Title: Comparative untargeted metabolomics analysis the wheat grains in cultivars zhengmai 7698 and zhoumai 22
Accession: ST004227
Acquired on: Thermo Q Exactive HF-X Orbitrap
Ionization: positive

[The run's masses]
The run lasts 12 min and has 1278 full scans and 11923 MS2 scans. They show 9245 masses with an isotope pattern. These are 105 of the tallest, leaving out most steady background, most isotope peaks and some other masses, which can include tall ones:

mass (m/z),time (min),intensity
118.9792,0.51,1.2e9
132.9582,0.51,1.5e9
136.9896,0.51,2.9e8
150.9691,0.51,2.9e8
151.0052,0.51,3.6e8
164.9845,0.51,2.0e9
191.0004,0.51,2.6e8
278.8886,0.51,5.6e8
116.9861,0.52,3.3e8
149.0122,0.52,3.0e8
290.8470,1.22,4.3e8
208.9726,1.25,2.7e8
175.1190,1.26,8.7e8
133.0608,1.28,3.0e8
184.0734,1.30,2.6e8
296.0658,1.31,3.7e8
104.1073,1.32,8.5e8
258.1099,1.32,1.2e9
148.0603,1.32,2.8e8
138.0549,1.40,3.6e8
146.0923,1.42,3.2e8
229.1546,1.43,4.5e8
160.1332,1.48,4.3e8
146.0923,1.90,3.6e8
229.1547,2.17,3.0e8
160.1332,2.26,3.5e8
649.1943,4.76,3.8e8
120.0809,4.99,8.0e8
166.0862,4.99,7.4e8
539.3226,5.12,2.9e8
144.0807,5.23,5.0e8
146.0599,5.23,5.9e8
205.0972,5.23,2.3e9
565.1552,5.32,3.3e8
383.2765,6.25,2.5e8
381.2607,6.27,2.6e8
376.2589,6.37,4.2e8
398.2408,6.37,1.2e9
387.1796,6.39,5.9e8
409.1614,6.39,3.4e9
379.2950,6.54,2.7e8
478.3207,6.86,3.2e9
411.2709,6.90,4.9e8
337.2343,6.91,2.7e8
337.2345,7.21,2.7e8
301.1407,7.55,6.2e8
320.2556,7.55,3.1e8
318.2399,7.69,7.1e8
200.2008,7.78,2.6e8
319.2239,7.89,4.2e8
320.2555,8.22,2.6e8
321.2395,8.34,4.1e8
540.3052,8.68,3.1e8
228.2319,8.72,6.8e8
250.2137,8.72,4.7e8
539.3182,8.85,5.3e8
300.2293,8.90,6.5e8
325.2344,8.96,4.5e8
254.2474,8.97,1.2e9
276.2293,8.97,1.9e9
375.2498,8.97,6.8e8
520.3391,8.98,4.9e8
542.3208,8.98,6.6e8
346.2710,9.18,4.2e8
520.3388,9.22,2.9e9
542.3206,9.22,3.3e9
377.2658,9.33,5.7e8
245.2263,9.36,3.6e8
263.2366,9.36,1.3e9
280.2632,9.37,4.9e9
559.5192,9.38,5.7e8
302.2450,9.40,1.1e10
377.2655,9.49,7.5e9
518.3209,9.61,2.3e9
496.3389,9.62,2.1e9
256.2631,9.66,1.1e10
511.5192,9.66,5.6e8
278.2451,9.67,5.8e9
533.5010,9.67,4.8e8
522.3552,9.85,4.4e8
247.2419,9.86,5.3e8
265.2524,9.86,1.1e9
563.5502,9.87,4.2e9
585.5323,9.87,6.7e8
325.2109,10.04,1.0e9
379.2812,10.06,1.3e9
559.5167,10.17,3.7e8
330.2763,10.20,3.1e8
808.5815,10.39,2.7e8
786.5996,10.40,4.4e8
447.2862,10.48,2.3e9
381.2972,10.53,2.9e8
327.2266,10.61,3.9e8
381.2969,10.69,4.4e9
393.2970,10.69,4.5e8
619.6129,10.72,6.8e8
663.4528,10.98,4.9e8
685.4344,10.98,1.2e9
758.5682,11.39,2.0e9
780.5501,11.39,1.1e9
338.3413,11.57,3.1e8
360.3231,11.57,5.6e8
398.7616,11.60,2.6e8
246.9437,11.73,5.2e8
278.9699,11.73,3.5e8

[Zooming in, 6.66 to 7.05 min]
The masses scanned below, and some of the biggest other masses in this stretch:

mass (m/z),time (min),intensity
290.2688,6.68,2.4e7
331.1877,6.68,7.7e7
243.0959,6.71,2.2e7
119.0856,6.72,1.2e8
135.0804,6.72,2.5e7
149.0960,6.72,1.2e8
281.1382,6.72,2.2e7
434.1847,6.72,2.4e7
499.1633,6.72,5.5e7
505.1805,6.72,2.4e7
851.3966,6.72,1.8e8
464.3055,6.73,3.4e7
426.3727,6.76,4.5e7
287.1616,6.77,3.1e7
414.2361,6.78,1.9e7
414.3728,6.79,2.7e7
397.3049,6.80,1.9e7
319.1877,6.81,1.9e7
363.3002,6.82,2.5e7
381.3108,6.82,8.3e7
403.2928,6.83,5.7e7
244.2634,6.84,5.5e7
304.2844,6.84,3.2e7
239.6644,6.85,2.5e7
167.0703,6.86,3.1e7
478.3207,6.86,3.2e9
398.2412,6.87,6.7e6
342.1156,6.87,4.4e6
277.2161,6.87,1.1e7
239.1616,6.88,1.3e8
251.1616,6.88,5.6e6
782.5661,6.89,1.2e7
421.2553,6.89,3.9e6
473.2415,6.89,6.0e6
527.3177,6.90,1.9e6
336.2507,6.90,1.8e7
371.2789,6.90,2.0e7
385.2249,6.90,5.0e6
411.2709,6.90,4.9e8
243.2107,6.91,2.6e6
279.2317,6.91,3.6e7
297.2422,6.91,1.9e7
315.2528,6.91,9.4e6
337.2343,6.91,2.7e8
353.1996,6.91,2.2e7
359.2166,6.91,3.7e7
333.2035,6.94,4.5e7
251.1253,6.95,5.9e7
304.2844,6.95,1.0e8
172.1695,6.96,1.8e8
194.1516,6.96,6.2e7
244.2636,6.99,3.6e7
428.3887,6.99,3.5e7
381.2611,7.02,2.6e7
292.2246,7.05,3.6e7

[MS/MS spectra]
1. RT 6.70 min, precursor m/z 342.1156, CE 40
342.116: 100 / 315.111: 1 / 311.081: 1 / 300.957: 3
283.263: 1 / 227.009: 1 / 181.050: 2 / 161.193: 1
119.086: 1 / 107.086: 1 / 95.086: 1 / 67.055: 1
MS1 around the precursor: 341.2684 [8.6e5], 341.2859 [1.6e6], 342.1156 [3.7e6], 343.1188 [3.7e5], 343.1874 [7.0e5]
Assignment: Small ions: 119.086 C9H11+, 107.086 C8H11+, 95.086 C7H11+, 67.055 C5H7+.

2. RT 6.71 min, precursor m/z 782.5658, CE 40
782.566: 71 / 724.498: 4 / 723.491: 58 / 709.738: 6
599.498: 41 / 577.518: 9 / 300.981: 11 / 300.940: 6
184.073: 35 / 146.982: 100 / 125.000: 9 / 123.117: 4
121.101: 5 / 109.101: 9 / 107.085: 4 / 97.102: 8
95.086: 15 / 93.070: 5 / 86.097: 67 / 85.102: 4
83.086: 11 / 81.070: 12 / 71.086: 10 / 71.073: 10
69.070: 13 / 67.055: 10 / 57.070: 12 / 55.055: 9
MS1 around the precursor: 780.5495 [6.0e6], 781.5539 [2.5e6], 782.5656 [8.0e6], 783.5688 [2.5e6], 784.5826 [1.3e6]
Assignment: Best ion formula, uncertain: C42H82NNaO8P+. Confidence 0.64.
Peak formulas, by exact mass: 55.055: C4H7+; 57.070: C4H9+; 67.055: C5H7+; 69.070: C5H9+; 71.086: C5H11+; 81.070: C6H9+; 83.086: C6H11+; 86.097: C5H12N+; 93.070: C7H9+; 95.086: C7H11+; 97.102: C7H13+; 109.101: C8H13+; 121.101: C9H13+; 123.117: C9H15+; 146.982: C2H5NaO4P+; 782.566: precursor

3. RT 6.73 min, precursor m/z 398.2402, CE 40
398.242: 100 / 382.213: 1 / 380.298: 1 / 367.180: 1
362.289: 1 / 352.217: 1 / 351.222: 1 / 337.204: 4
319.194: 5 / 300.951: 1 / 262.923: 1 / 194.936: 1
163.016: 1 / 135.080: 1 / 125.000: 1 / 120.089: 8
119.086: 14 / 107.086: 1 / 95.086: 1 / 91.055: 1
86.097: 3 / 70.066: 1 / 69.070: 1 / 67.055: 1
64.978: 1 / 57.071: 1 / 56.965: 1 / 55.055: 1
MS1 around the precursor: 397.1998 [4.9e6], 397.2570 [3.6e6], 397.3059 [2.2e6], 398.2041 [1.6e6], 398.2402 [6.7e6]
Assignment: Tentatively CC(C)(C)C(=O)Nc1cc(NC(=O)C(C)(C)C)cc(NC(=O)C(C)(C)C)c1 (C21H33N3O3, [M+Na]+). Confidence 0.66. Class: Benzene and substituted derivatives. This ion alone may not settle the call.
Peak formulas, by exact mass: 55.055: C4H7+; 69.070: C5H9+; 70.066: C4H8N+; 86.097: C5H12N+; 95.086: C7H11+; 119.086: C9H11+; 398.242: precursor

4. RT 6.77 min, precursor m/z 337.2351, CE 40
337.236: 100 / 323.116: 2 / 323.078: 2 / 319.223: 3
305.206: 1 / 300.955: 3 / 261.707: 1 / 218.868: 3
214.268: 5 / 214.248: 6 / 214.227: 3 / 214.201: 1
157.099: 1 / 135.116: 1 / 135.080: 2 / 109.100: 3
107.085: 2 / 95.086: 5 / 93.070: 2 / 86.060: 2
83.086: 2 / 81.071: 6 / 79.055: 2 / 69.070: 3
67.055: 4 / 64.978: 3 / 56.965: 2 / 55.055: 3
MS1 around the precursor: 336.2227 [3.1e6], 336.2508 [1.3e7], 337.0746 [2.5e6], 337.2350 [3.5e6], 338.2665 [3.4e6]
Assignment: The ion is C18H34NaO4+. This scan alone may not settle the call. The spectrum may be mixed.

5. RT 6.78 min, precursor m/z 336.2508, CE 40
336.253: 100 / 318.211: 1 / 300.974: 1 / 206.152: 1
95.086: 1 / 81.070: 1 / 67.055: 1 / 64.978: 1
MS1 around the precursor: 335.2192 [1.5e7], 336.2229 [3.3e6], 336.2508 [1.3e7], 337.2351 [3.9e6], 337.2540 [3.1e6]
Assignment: Best ion formula, uncertain: C18H35NNaO3+. This scan alone may not settle the call.

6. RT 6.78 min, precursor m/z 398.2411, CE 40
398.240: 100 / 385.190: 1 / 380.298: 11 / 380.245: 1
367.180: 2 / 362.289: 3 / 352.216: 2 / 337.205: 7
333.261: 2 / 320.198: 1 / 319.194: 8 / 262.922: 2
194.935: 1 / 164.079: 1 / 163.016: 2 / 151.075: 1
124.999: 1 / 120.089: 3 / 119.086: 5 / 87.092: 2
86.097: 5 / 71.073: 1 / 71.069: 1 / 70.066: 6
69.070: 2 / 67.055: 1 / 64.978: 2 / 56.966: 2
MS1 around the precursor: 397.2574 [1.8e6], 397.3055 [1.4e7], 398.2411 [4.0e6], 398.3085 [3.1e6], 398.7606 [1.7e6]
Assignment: The ion is C21H33N3NaO3+. This ion alone may not settle the call. The spectrum may be mixed.

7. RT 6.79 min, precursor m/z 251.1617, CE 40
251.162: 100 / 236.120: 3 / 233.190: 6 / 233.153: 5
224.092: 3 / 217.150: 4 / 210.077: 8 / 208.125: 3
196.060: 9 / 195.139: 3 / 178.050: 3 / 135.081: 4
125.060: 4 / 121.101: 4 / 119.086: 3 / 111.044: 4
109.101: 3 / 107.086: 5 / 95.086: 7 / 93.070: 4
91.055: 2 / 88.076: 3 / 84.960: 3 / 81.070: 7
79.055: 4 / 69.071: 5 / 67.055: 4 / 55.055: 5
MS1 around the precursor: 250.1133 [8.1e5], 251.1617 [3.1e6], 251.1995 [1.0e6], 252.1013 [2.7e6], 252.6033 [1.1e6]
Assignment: Small ions: 109.101 C8H13+, 95.086 C7H11+, 88.076 C4H10NO+, 81.070 C6H9+, 69.071 C5H9+, 67.055 C5H7+, 55.055 C4H7+.

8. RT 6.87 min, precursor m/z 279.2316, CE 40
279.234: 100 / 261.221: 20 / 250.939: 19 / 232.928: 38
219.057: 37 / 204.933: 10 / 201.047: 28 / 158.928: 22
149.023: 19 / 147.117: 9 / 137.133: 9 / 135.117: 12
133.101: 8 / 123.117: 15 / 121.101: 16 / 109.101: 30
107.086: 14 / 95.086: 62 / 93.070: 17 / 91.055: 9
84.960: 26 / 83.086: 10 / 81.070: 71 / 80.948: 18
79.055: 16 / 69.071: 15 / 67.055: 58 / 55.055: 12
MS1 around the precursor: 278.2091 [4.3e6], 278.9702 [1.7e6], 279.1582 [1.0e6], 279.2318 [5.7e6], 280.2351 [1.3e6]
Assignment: The ion is C18H31O2+. Confidence 1.00. Class: Fatty Acyls.
Peak formulas, by exact mass: 55.055: C4H7+; 67.055: C5H7+; 69.071: C5H9+; 79.055: C6H7+; 81.070: C6H9+; 83.086: C6H11+; 91.055: C7H7+; 93.070: C7H9+; 95.086: C7H11+; 107.086: C8H11+; 109.101: C8H13+; 121.101: C9H13+; 123.117: C9H15+; 133.101: C10H13+; 135.117: C10H15+; 137.133: C10H17+; 147.117: C11H15+; 261.221: C18H29O+ (loss of H2O); 279.234: precursor

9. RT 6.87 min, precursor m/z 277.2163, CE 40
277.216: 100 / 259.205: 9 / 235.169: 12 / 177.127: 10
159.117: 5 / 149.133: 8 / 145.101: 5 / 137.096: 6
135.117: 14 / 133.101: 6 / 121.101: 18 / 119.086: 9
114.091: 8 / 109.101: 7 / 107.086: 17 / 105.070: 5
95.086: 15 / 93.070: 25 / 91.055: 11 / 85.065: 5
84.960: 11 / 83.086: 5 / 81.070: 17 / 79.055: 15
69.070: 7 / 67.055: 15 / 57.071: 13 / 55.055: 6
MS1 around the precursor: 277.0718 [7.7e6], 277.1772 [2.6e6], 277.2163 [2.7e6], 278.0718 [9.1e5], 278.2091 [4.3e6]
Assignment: The ion is C18H29O2+. Confidence 1.00. Class: Fatty Acyls.
Peak formulas, by exact mass: 55.055: C4H7+; 57.071: C4H9+; 67.055: C5H7+; 69.070: C5H9+; 79.055: C6H7+; 81.070: C6H9+; 83.086: C6H11+; 85.065: C5H9O+; 91.055: C7H7+; 93.070: C7H9+; 95.086: C7H11+; 105.070: C8H9+; 107.086: C8H11+; 109.101: C8H13+; 119.086: C9H11+; 121.101: C9H13+; 133.101: C10H13+; 135.117: C10H15+; 137.096: C9H13O+; 145.101: C11H13+; 149.133: C11H17+; 159.117: C12H15+; 177.127: C12H17O+; 235.169: C15H23O2+ (loss of C3H6); 259.205: C18H27O+ (loss of H2O); 277.216: precursor

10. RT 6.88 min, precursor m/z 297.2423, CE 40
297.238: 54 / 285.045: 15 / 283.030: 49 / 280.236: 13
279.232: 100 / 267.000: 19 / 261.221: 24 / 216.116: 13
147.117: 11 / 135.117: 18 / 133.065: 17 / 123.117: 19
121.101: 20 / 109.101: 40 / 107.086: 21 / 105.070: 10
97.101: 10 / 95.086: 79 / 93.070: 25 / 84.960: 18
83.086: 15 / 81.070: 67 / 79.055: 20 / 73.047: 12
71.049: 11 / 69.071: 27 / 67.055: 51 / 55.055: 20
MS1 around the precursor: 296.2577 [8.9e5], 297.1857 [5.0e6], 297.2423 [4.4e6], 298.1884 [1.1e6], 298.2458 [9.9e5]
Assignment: The ion is C18H33O3+. Confidence 1.00.
Peak formulas, by exact mass: 55.055: C4H7+; 67.055: C5H7+; 69.071: C5H9+; 71.049: C4H7O+; 79.055: C6H7+; 81.070: C6H9+; 83.086: C6H11+; 93.070: C7H9+; 95.086: C7H11+; 97.101: C7H13+; 105.070: C8H9+; 107.086: C8H11+; 109.101: C8H13+; 121.101: C9H13+; 123.117: C9H15+; 133.065: C9H9O+; 135.117: C10H15+; 147.117: C11H15+; 261.221: C18H29O+ (loss of 2 H2O); 279.232: C18H31O2+ (loss of H2O)

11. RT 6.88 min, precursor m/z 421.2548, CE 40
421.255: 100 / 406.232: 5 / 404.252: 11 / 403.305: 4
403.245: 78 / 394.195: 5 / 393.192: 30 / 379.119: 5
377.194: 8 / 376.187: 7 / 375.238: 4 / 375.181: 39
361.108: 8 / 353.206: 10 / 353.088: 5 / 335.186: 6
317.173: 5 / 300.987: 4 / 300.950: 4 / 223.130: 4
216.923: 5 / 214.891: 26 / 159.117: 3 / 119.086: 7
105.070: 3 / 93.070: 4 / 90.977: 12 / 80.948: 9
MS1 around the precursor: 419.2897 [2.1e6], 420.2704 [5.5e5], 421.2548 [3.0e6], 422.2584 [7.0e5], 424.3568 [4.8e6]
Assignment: Mass differences fit H2O to 403.245. Small ions: 119.086 C9H11+.

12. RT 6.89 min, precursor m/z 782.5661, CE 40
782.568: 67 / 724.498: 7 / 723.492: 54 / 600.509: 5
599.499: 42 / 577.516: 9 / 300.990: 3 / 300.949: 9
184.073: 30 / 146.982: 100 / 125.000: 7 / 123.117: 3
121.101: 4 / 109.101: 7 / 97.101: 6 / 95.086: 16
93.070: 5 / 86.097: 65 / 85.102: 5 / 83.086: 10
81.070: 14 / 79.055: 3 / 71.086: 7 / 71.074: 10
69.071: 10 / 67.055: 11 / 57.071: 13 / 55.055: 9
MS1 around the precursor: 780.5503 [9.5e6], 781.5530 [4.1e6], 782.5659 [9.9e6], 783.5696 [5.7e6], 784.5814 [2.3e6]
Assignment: Best ion formula, uncertain: C42H82NNaO8P+. Confidence 0.64. Class: Glycerophospholipids.
Peak formulas, by exact mass: 55.055: C4H7+; 57.071: C4H9+; 67.055: C5H7+; 69.071: C5H9+; 71.086: C5H11+; 81.070: C6H9+; 83.086: C6H11+; 85.102: C6H13+; 86.097: C5H12N+; 93.070: C7H9+; 95.086: C7H11+; 97.101: C7H13+; 109.101: C8H13+; 121.101: C9H13+; 146.982: C2H5NaO4P+; 577.516: C35H70NaO4+; 600.509: C33H72NNaO4P+; 723.492: C39H73NaO8P+ (loss of C3H9N); 782.568: precursor

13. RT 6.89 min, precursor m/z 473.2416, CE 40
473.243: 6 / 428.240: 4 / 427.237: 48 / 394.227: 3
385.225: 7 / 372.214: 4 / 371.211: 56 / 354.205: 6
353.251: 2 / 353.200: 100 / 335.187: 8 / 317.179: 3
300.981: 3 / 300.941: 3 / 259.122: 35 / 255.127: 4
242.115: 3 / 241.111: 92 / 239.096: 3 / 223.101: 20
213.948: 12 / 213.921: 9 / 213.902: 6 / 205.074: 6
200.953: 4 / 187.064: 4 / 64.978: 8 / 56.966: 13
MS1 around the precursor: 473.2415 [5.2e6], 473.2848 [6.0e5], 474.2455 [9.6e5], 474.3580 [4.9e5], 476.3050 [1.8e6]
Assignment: Mass differences fit CH2O2 to 427.237. Candidate ion formulas, none certain: C22H38N2O7P+ 0.19.

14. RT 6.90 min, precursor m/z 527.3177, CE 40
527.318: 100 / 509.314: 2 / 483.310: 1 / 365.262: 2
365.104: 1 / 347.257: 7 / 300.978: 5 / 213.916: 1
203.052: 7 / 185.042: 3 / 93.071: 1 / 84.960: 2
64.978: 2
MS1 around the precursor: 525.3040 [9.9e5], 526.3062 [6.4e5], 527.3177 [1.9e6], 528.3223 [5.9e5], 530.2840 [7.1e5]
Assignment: Likely formula C26H48O9 ([M+Na]+, ion C26H48NaO9+). Confidence 0.88.
Peak formulas, by exact mass: 93.071: C7H9+; 185.042: C6H10NaO5+; 203.052: C6H12NaO6+; 347.257: C20H36NaO3+; 527.318: precursor

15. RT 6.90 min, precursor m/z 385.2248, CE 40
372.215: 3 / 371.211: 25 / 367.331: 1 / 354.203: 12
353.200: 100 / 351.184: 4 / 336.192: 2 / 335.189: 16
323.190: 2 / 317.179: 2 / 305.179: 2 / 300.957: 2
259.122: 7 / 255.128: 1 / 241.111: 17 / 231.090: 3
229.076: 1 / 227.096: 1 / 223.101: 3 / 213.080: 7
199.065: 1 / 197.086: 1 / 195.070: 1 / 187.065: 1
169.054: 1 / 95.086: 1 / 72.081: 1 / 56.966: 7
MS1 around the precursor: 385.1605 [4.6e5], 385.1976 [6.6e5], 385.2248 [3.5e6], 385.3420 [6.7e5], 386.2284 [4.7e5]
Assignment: Mass differences fit CH4O to 353.200. Candidate ion formulas, none certain: C20H34ClN2O3+ 0.15.

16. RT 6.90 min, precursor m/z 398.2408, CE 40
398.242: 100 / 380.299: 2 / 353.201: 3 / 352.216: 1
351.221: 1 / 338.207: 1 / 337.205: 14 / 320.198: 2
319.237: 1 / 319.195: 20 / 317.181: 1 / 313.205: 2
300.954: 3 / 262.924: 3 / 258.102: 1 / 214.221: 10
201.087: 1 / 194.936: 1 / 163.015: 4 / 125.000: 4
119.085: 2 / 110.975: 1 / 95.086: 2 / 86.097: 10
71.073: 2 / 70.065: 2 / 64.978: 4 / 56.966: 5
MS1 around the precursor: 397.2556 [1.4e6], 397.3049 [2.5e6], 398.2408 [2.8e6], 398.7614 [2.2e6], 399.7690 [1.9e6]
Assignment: Small ions: 119.085 C9H11+, 95.086 C7H11+, 86.097 C5H12N+, 70.065 C4H8N+.

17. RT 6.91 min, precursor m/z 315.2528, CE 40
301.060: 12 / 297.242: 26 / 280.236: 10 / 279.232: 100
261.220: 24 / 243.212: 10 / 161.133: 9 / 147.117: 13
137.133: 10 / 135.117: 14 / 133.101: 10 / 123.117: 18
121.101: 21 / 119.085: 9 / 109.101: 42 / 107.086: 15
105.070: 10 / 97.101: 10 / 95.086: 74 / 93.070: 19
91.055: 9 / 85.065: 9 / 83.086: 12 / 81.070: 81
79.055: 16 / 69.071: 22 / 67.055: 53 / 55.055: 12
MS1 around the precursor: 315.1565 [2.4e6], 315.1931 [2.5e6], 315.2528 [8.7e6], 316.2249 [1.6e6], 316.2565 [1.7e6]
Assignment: Appears at about the same time as scan 4, and the two masses fit one molecule, C18H34O4, as [M+Na]+ there and [M+H]+ here. A weak lead: FA 18:1;O2, C18H34O4, [M+H]+. Confidence 0.54.
Peak formulas, by exact mass: 55.055: C4H7+; 67.055: C5H7+; 69.071: C5H9+; 79.055: C6H7+; 81.070: C6H9+; 83.086: C6H11+; 85.065: C5H9O+; 91.055: C7H7+; 93.070: C7H9+; 95.086: C7H11+; 97.101: C7H13+; 105.070: C8H9+; 107.086: C8H11+; 109.101: C8H13+; 119.085: C9H11+; 121.101: C9H13+; 123.117: C9H15+; 133.101: C10H13+; 135.117: C10H15+; 137.133: C10H17+; 147.117: C11H15+; 161.133: C12H17+; 243.212: C18H27+; 279.232: C18H31O2+ (loss of 2 H2O); 297.242: C18H33O3+ (loss of H2O)

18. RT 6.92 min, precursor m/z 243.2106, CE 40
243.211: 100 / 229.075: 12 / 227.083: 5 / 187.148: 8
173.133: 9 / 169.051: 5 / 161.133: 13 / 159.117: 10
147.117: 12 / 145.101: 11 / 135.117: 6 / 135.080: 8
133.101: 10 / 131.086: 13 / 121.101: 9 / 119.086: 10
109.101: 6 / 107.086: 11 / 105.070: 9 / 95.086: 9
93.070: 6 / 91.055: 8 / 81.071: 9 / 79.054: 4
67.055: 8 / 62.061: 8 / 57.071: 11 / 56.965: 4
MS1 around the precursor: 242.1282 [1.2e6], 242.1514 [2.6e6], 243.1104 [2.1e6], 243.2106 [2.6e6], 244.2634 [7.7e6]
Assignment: The ion is C18H27+. Confidence 1.00.
Peak formulas, by exact mass: 57.071: C4H9+; 67.055: C5H7+; 79.054: C6H7+; 81.071: C6H9+; 91.055: C7H7+; 93.070: C7H9+; 95.086: C7H11+; 105.070: C8H9+; 107.086: C8H11+; 109.101: C8H13+; 119.086: C9H11+; 121.101: C9H13+; 131.086: C10H11+; 133.101: C10H13+; 135.117: C10H15+; 145.101: C11H13+ (loss of C7H14); 147.117: C11H15+ (loss of C7H12); 159.117: C12H15+ (loss of C6H12); 161.133: C12H17+ (loss of C6H10); 173.133: C13H17+ (loss of C5H10); 187.148: C14H19+ (loss of C4H8); 243.211: precursor

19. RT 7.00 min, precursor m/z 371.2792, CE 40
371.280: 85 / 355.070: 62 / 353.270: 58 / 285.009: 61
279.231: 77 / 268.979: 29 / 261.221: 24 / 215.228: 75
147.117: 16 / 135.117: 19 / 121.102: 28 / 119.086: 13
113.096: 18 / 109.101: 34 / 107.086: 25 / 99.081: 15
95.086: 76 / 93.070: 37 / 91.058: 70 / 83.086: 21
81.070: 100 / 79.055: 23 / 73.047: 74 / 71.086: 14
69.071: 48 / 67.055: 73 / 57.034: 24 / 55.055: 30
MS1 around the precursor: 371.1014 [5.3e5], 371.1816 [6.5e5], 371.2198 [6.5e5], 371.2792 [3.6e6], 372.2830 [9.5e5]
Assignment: The ion is C21H39O5+. Confidence 1.00.
Peak formulas, by exact mass: 55.055: C4H7+; 57.034: C3H5O+; 67.055: C5H7+; 69.071: C5H9+; 71.086: C5H11+; 79.055: C6H7+; 81.070: C6H9+; 83.086: C6H11+; 93.070: C7H9+; 95.086: C7H11+; 99.081: C6H11O+; 107.086: C8H11+; 109.101: C8H13+; 113.096: C7H13O+; 119.086: C9H11+; 121.102: C9H13+; 135.117: C10H15+; 147.117: C11H15+; 261.221: C18H29O+; 279.231: C18H31O2+ (loss of C3H8O3); 353.270: C21H37O4+ (loss of H2O); 371.280: precursor

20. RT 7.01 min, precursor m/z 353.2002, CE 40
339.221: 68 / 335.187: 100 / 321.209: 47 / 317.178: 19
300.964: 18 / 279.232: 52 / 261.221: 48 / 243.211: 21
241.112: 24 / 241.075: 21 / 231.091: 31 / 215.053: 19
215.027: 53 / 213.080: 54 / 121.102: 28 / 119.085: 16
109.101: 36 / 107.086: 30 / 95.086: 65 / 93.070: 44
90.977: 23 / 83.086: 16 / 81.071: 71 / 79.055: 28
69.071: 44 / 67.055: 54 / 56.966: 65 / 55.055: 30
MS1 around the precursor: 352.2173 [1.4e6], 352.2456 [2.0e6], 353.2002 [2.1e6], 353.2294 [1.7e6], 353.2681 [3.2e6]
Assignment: Small ions: 121.102 C9H13+, 119.085 C9H11+, 109.101 C8H13+, 107.086 C8H11+, 95.086 C7H11+, 93.070 C7H9+, 83.086 C6H11+, 81.071 C6H9+, 79.055 C6H7+, 69.071 C5H9+, 67.055 C5H7+, 55.055 C4H7+. The spectrum may be mixed.

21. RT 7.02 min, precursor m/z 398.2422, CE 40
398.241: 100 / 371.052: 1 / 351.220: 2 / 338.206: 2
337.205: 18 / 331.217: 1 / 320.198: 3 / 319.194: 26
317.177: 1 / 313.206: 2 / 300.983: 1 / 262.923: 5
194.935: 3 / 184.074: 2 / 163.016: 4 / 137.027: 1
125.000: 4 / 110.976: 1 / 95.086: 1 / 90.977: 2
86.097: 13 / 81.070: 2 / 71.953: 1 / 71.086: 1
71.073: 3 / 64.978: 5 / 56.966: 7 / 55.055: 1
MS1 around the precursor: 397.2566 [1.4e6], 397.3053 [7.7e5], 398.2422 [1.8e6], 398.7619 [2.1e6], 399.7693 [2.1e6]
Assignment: Small ions: 95.086 C7H11+, 86.097 C5H12N+, 81.070 C6H9+. The spectrum may be mixed.

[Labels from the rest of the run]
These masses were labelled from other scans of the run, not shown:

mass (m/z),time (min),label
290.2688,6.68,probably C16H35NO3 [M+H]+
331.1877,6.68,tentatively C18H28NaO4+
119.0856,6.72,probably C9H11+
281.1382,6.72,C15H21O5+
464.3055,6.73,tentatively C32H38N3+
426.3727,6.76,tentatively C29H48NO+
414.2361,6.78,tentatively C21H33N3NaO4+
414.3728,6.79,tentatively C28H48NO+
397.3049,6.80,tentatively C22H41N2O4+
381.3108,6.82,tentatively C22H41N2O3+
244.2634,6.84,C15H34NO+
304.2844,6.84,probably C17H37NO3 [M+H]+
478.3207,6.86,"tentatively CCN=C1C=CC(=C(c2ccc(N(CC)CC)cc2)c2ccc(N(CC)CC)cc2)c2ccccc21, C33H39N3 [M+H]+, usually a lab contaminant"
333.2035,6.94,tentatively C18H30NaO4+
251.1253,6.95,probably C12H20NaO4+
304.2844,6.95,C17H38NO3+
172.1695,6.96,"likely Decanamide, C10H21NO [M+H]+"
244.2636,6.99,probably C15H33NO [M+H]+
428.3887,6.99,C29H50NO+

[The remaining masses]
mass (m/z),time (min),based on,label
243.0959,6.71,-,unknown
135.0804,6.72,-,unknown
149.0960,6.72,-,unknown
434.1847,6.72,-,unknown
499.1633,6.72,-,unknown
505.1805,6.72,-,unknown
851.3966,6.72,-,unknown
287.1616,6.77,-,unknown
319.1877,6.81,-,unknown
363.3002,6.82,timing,probably [M+H-H2O]+ of the molecule that gives 381.3108 (tentatively C22H40N2O3)
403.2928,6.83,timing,probably [M+Na]+ of the molecule that gives 381.3108 (tentatively C22H40N2O3)
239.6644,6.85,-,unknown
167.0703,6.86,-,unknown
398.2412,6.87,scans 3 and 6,"tentatively CC(C)(C)C(=O)Nc1cc(NC(=O)C(C)(C)C)cc(NC(=O)C(C)(C)C)c1, C21H33N3O3 [M+Na]+, usually a lab contaminant"
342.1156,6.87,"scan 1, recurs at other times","unknown (perhaps background, or a peak's tail)"
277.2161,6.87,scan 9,C18H29O2+
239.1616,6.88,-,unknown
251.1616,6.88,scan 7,unknown
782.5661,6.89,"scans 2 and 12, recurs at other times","tentatively C42H82NNaO8P+ (perhaps background, or a peak's tail)"
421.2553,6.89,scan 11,unknown
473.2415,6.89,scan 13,unknown
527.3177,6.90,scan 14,probably C26H48O9 [M+Na]+
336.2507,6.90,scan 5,tentatively C18H35NNaO3+
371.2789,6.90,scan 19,C21H39O5+
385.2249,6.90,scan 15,unknown
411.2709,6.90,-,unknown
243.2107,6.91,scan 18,C18H27+
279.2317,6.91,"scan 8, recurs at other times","C18H31O2+ (perhaps background, or a peak's tail)"
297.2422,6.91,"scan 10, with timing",probably [M+H-H2O]+ of the molecule that gives 315.2528 (tentatively FA 18:1;O2)
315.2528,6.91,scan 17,"tentatively FA 18:1;O2, C18H34O4 [M+H]+"
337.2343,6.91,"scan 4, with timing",probably [M+Na]+ of the molecule that gives 315.2528 (tentatively FA 18:1;O2)
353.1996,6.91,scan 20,unknown
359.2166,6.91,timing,probably [M+2Na-H]+ of the molecule that gives 315.2528 (tentatively FA 18:1;O2)
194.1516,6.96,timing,probably [M+Na]+ of the molecule that gives 172.1695 (likely Decanamide)
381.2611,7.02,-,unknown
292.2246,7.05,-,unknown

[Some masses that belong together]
- At 6.82 min, 3 masses probably come from one molecule, C22H40N2O3: 381.3108 [M+H]+, 403.2928 [M+Na]+ and 363.3002 [M+H-H2O]+.
- At 6.91 min, 4 masses probably come from one molecule, tentatively FA 18:1;O2 (C18H34O4): 315.2528 [M+H]+, 337.2343 [M+Na]+, 297.2422 [M+H-H2O]+ and 359.2166 [M+2Na-H]+.
- At 6.96 min, 2 masses probably come from one molecule, likely Decanamide (C10H21NO): 172.1695 [M+H]+ and 194.1516 [M+Na]+.